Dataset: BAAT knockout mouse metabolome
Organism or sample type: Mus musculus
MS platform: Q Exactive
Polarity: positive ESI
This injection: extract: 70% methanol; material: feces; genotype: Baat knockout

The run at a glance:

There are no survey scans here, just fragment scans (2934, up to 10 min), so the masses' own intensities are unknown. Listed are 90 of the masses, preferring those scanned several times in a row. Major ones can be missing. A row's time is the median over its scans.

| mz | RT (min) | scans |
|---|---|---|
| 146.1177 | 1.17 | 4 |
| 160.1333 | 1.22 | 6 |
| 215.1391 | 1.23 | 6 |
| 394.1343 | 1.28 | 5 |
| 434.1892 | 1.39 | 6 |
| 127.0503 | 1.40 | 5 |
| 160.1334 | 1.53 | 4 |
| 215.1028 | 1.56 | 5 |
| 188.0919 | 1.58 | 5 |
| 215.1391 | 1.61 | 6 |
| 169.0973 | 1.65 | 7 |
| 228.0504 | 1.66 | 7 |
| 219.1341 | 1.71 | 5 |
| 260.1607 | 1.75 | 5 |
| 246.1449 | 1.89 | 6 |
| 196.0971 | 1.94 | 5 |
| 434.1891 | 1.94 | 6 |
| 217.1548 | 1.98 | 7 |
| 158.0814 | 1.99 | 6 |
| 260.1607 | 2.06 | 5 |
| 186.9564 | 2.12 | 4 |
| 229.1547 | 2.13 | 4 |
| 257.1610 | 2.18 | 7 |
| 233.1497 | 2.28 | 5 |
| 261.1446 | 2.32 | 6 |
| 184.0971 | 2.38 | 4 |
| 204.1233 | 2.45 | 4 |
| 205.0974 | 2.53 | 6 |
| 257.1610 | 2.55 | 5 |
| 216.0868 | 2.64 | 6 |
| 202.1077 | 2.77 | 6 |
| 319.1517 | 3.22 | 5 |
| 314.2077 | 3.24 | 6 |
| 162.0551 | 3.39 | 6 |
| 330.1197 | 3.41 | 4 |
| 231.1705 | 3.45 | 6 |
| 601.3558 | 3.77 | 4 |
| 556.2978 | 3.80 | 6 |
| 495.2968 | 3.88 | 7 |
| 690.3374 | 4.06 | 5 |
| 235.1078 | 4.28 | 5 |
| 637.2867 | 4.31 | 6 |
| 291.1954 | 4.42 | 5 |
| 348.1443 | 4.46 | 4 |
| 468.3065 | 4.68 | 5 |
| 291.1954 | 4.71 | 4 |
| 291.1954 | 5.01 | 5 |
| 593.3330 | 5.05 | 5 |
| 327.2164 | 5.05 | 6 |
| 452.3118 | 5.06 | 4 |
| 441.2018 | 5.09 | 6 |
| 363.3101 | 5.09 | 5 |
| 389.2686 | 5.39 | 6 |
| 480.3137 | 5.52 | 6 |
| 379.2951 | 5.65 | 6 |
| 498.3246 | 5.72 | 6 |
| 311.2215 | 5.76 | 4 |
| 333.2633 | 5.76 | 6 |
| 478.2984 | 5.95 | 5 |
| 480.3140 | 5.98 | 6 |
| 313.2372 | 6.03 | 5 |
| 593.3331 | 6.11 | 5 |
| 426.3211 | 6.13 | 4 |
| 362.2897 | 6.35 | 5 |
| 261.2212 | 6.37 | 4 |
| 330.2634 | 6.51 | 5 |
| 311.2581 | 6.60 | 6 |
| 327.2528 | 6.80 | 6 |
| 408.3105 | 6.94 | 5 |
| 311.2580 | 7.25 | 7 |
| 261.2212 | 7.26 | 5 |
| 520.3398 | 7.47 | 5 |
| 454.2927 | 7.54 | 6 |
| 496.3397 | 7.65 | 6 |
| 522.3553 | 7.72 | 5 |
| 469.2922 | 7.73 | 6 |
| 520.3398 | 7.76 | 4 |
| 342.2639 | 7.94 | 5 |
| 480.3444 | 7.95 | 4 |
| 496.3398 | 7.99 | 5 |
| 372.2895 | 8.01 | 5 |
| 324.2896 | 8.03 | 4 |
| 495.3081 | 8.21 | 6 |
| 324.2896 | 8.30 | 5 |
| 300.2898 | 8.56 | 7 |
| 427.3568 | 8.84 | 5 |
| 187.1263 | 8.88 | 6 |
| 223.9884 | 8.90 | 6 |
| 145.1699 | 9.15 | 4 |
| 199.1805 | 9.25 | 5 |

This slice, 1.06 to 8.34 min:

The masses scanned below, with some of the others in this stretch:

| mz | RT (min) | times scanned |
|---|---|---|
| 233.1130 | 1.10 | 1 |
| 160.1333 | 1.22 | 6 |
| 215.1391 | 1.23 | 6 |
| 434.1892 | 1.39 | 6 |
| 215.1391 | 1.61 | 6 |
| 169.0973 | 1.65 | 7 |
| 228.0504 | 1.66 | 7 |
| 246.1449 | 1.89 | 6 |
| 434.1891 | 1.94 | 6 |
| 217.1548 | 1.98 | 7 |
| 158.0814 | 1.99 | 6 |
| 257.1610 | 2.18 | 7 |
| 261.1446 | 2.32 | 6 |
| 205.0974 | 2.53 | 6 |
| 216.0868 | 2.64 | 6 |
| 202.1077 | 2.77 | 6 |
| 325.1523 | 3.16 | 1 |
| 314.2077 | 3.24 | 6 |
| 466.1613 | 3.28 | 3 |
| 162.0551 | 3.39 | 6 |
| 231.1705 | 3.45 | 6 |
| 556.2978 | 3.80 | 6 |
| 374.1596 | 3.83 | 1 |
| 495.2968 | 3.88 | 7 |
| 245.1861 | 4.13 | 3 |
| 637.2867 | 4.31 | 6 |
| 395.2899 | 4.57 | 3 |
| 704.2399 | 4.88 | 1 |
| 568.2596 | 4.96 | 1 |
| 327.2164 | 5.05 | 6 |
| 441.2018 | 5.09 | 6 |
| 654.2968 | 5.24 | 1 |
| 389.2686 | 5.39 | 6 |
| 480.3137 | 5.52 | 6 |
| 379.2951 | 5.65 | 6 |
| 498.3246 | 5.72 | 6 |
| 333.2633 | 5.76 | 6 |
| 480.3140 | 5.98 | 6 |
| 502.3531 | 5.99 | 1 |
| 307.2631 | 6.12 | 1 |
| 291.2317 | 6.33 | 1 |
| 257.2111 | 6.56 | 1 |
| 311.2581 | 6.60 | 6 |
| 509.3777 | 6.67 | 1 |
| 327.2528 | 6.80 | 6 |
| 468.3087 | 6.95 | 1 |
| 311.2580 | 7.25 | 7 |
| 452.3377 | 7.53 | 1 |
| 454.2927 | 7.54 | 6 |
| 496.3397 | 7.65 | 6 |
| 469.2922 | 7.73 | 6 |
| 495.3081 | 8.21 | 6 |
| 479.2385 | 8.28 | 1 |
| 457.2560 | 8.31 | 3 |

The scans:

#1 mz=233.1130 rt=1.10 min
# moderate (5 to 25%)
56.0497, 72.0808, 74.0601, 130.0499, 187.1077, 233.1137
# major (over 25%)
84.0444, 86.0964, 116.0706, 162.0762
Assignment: C9H17N2O5+; most likely C9H16N2O5 as [M+H]+. No structure assigned. Likely class: Carboxylic acids and derivatives.
Peak formulas, by exact mass:
- 56.0497 = C3H6N+
- 72.0808 = C4H10N+
- 74.0601 = C3H8NO+
- 84.0444 = C4H6NO+
- 86.0964 = C5H12N+
- 116.0706 = C5H10NO2+
- 130.0499 = C5H8NO3+
- 162.0762 = C6H12NO4+ (C3H5NO lost)
- 187.1077 = C8H15N2O3+ (CH2O2 lost)
- 233.1137 = C9H17N2O5+ (precursor)

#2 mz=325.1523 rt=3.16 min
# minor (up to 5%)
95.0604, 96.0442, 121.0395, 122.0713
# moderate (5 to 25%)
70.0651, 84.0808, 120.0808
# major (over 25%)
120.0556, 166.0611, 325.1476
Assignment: Best ion formula, uncertain: C17H22N2NaO3+. This ion alone may not settle the call.

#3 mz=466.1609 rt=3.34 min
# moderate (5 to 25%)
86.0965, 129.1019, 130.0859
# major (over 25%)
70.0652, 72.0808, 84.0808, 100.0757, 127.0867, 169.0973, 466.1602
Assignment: Best formula C24H23N3O7 as [M+H]+; not identified further.
Peak formulas, by exact mass:
- 70.0652 = C4H8N+
- 72.0808 = C4H10N+
- 84.0808 = C5H10N+
- 86.0965 = C5H12N+
- 100.0757 = C5H10NO+
- 127.0867 = C6H11N2O+
- 129.1019 = C6H13N2O+
- 130.0859 = C6H12NO2+
- 169.0973 = C8H13N2O2+
- 466.1602 = C24H24N3O7+ (precursor)

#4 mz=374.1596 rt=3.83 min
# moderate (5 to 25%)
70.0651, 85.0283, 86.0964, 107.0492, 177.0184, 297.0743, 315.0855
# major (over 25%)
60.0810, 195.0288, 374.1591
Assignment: Best ion formula, uncertain: C20H24NO6+.
Peak formulas, by exact mass:
- 60.0810 = C3H10N+
- 70.0651 = C4H8N+
- 85.0283 = C4H5O2+
- 86.0964 = C5H12N+
- 107.0492 = C7H7O+
- 177.0184 = C9H5O4+
- 195.0288 = C9H7O5+
- 315.0855 = C17H15O6+ (C3H9N lost)
- 374.1591 = C20H24NO6+ (precursor)

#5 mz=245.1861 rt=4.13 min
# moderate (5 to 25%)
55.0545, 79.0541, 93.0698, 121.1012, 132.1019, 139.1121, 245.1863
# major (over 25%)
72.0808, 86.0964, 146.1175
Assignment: C12H25N2O3+; most likely C12H24N2O3 as [M+H]+. No structure assigned. Likely class: Carboxylic acids and derivatives.
Peak formulas, by exact mass:
- 55.0545 = C4H7+
- 72.0808 = C4H10N+
- 79.0541 = C6H7+
- 86.0964 = C5H12N+
- 93.0698 = C7H9+
- 121.1012 = C9H13+
- 132.1019 = C6H14NO2+
- 139.1121 = C9H15O+
- 146.1175 = C7H16NO2+ (C5H9NO lost)
- 245.1863 = C12H25N2O3+ (precursor)

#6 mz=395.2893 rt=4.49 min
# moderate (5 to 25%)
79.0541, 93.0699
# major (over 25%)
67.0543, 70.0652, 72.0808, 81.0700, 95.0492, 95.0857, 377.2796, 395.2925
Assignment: Best ion formula, uncertain: C22H39N2O4+. A better scan would help confirm this.
Peak formulas, by exact mass:
- 67.0543 = C5H7+
- 70.0652 = C4H8N+
- 72.0808 = C4H10N+
- 79.0541 = C6H7+
- 81.0700 = C6H9+
- 93.0699 = C7H9+
- 95.0492 = C6H7O+
- 95.0857 = C7H11+
- 377.2796 = C22H37N2O3+ (H2O lost)
- 395.2925 = C22H39N2O4+ (precursor)

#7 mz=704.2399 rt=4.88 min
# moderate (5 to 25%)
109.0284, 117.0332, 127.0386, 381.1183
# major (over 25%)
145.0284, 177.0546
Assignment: C30H42NO18+; most likely C30H38O18 as [M+NH4]+. No structure assigned. Likely class: Carboxylic acids and derivatives.
Ranked candidates for C30H38O18 [M+NH4]+:
- COc1cc(C=CC(=O)OCC2OC(COC(C)=O)(OC3OC(COC(C)=O)C(OC(C)=O)C(O)C3OC(C)=O)C(O)C2O)ccc1O (0.08)
- COc1cc(C=CC(=O)OC2C(O)C(CO)OC2(COC(C)=O)OC2OC(COC(C)=O)C(O)C(OC(C)=O)C2OC(C)=O)ccc1O (0.06)
- COc1cc(C=CC(=O)OC2C(O)C(CO)OC2(COC(C)=O)OC2OC(COC(C)=O)C(OC(C)=O)C(OC(C)=O)C2O)ccc1O (in silico) (0.04)
- none of these (0.82)
Peak formulas, by exact mass:
- 109.0284 = C6H5O2+
- 117.0332 = C8H5O+
- 127.0386 = C6H7O3+
- 145.0284 = C9H5O2+
- 177.0546 = C10H9O3+
- 381.1183 = C18H21O9+

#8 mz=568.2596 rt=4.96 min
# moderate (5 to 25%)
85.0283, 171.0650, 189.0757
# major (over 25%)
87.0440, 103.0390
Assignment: C24H42NO14+; most likely C24H38O14 as [M+NH4]+. No structure assigned. Likely class: Carboxylic acids and derivatives.
Peak formulas, by exact mass:
- 85.0283 = C4H5O2+
- 87.0440 = C4H7O2+
- 103.0390 = C4H7O3+
- 171.0650 = C8H11O4+
- 189.0757 = C8H13O5+

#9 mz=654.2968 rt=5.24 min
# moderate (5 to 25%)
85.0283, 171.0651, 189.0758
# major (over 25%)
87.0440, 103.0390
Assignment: Best ion formula, uncertain: C28H48NO16+.
Peak formulas, by exact mass:
- 85.0283 = C4H5O2+
- 87.0440 = C4H7O2+
- 103.0390 = C4H7O3+
- 171.0651 = C8H11O4+
- 189.0758 = C8H13O5+

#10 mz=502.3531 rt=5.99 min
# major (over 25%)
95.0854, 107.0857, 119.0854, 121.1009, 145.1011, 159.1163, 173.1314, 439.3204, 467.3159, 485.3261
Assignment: Ion formula C30H48NO5+; adduct and structure open.
Peak formulas, by exact mass:
- 95.0854 = C7H11+
- 107.0857 = C8H11+
- 119.0854 = C9H11+
- 121.1009 = C9H13+
- 145.1011 = C11H13+
- 159.1163 = C12H15+
- 439.3204 = C29H43O3+ (CH5NO2 lost)
- 467.3159 = C30H43O4+ (H2O + NH3 lost)
- 485.3261 = C30H45O5+ (NH3 lost)

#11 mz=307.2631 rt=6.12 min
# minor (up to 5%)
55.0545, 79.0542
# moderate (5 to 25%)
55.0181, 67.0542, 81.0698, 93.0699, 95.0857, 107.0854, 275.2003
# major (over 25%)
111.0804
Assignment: Ion formula C20H35O2+; adduct and structure open.
Peak formulas, by exact mass:
- 55.0181 = C3H3O+
- 55.0545 = C4H7+
- 67.0542 = C5H7+
- 79.0542 = C6H7+
- 81.0698 = C6H9+
- 93.0699 = C7H9+
- 95.0857 = C7H11+
- 107.0854 = C8H11+
- 111.0804 = C7H11O+

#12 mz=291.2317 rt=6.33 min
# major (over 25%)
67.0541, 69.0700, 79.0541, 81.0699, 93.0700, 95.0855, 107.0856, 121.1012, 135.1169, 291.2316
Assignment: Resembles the [M+H]+ spectrum of FA 18:4 ethyl ester (m/z 305.2475); the precursor differs by -CH2. That gives C19H30O2 ([M+H]+). Probably one CH2 fewer (demethylated form or lower homolog); the site is not known. The formula is firmer than the structure.
Peak formulas, by exact mass:
- 67.0541 = C5H7+
- 69.0700 = C5H9+
- 79.0541 = C6H7+
- 81.0699 = C6H9+
- 93.0700 = C7H9+
- 95.0855 = C7H11+
- 107.0856 = C8H11+
- 121.1012 = C9H13+
- 135.1169 = C10H15+
- 291.2316 = C19H31O2+ (precursor)

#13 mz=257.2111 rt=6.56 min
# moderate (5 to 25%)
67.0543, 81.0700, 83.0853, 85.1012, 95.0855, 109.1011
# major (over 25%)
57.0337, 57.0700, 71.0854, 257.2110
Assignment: Ion formula C15H29O3+; adduct and structure open. Likely class: Glycerolipids.
Peak formulas, by exact mass:
- 57.0337 = C3H5O+
- 57.0700 = C4H9+
- 67.0543 = C5H7+
- 71.0854 = C5H11+
- 81.0700 = C6H9+
- 83.0853 = C6H11+
- 85.1012 = C6H13+
- 95.0855 = C7H11+
- 109.1011 = C8H13+
- 257.2110 = C15H29O3+ (precursor)

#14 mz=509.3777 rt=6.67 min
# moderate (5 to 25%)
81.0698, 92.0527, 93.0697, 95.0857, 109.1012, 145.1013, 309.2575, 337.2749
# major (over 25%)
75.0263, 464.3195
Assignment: Best ion formula, uncertain: C29H53N2O3S+. This ion alone may not settle the call.
Peak formulas, by exact mass:
- 75.0263 = C3H7S+
- 81.0698 = C6H9+
- 92.0527 = C3H10NS+
- 93.0697 = C7H9+
- 95.0857 = C7H11+
- 109.1012 = C8H13+
- 145.1013 = C11H13+
- 464.3195 = C27H46NO3S+ (C2H7N lost)

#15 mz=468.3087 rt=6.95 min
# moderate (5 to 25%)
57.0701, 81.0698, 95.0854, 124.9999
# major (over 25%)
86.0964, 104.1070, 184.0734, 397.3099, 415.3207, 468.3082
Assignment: Level 3: LPC 14:0 | C22H46NO7P | [M+H]+.
Peak formulas, by exact mass:
- 57.0701 = C4H9+
- 81.0698 = C6H9+
- 86.0964 = C5H12N+
- 95.0854 = C7H11+
- 104.1070 = C5H14NO+
- 124.9999 = C2H6O4P+
- 184.0734 = C5H15NO4P+
- 468.3082 = C22H47NO7P+ (precursor)

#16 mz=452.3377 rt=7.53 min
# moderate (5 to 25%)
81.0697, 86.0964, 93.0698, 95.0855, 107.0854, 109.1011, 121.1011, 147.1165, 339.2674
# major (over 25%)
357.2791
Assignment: C26H46NO5+; most likely C26H42O5 as [M+NH4]+. No structure assigned. Likely class: Steroids and steroid derivatives.
Ranked candidates for C26H42O5 [M+NH4]+:
- CC(=O)OC1CC2C(CCC3CC(O)CCC32C)C2CCC(C(C)CCC(=O)O)C12C (0.15)
- CC(=O)OC1CC2CC(O)CCC2(C)C2CCC3(C)C(C(C)CCC(=O)O)CCC3C12 (0.14)
- CC(=O)OC1CCC2(C)C(C1)CC(O)C1C2CCC2(C)C(C(C)CCC(=O)O)CCC12 (0.05)
- CC(=O)OC1CCC2(C)C(CCC3C2CC(O)C2(C)C(C(C)CCC(=O)O)CCC32)C1 (0.05)
- CC(=O)OC1CCC2(C)C3CCC4(C)C(C(C)CCC(=O)O)CCC4C3CCC2(O)C1 (0.04)
- none of these (0.57)
Peak formulas, by exact mass:
- 81.0697 = C6H9+
- 93.0698 = C7H9+
- 95.0855 = C7H11+
- 107.0854 = C8H11+
- 109.1011 = C8H13+
- 121.1011 = C9H13+
- 147.1165 = C11H15+
- 339.2674 = C24H35O+
- 357.2791 = C24H37O2+

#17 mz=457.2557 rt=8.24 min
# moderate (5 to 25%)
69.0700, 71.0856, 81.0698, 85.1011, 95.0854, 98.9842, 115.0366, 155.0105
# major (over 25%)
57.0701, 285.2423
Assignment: Tentatively the lipid LPG 14:0 (C20H41O9P, [M+H]+).
Peak formulas, by exact mass:
- 57.0701 = C4H9+
- 69.0700 = C5H9+
- 71.0856 = C5H11+
- 81.0698 = C6H9+
- 85.1011 = C6H13+
- 95.0854 = C7H11+
- 98.9842 = H4O4P+
- 155.0105 = C3H8O5P+
- 285.2423 = C17H33O3+

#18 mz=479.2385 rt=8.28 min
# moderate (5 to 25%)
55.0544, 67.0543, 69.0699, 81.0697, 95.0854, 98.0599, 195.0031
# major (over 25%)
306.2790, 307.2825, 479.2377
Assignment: Appears at about the same time as scan 17, and together they fit one molecule, C20H41O9P, as [M+H]+ there and [M+Na]+ here. So this ion is probably C20H41NaO9P+.

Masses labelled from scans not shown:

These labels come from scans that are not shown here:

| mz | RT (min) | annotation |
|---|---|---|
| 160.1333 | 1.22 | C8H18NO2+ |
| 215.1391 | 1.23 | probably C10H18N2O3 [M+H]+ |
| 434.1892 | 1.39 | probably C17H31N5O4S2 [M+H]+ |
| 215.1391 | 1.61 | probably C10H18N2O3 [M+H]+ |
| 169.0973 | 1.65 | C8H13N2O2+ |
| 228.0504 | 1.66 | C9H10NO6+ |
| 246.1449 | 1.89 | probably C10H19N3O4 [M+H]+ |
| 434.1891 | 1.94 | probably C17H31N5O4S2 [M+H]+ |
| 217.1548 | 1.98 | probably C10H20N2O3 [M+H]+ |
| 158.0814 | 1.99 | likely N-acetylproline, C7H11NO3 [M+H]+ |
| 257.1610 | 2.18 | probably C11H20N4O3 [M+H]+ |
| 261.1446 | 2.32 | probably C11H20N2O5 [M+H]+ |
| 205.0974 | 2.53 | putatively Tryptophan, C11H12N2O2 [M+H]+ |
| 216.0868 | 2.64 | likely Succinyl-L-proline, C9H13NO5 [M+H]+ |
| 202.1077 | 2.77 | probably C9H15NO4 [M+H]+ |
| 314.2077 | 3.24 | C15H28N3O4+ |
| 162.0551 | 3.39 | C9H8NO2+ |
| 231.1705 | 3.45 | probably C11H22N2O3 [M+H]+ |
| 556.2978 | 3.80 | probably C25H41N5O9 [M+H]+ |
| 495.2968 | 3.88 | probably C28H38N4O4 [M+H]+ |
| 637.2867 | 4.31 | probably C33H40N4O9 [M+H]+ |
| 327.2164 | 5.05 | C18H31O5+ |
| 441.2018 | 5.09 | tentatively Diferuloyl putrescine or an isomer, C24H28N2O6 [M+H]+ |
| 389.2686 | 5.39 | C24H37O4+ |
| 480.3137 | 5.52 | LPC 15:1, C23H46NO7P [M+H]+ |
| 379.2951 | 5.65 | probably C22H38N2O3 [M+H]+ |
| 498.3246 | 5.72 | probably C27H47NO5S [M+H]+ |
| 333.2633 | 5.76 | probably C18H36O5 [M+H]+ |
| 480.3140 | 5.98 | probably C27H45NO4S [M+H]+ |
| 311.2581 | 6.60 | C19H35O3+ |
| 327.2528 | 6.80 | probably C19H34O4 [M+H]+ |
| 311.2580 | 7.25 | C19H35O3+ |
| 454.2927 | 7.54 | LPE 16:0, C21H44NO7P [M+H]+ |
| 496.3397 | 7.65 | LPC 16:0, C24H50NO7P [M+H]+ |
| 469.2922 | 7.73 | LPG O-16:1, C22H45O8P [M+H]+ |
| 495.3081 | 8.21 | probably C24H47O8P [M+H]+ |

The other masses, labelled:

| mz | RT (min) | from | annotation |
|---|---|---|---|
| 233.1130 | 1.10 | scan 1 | probably C9H16N2O5 [M+H]+ |
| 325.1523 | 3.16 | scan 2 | tentatively C17H22N2NaO3+ |
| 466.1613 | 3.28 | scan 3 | probably C24H23N3O7 [M+H]+ |
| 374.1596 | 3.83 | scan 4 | tentatively C20H24NO6+ |
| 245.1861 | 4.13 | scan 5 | probably C12H24N2O3 [M+H]+ |
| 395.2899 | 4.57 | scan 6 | tentatively C22H39N2O4+ |
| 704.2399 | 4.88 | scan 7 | probably C30H38O18 [M+NH4]+ |
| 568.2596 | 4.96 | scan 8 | probably C24H38O14 [M+NH4]+ |
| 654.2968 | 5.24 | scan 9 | tentatively C28H48NO16+ |
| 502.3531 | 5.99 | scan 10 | C30H48NO5+ |
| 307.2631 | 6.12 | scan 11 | C20H35O2+ |
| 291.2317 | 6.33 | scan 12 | probably C19H30O2 [M+H]+ |
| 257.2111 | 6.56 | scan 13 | C15H29O3+ |
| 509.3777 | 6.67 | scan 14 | tentatively C29H53N2O3S+ |
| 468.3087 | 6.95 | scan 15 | LPC 14:0, C22H46NO7P [M+H]+ |
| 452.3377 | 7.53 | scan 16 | probably C26H42O5 [M+NH4]+ |
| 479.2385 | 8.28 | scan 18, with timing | probably [M+Na]+ of the molecule that gives 457.2560 (tentatively LPG 14:0) |
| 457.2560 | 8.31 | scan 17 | tentatively LPG 14:0, C20H41O9P [M+H]+ |

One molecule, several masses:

- At 8.31 min, 2 masses probably come from one molecule, tentatively LPG 14:0 (C20H41O9P): 457.2560 [M+H]+ and 479.2385 [M+Na]+.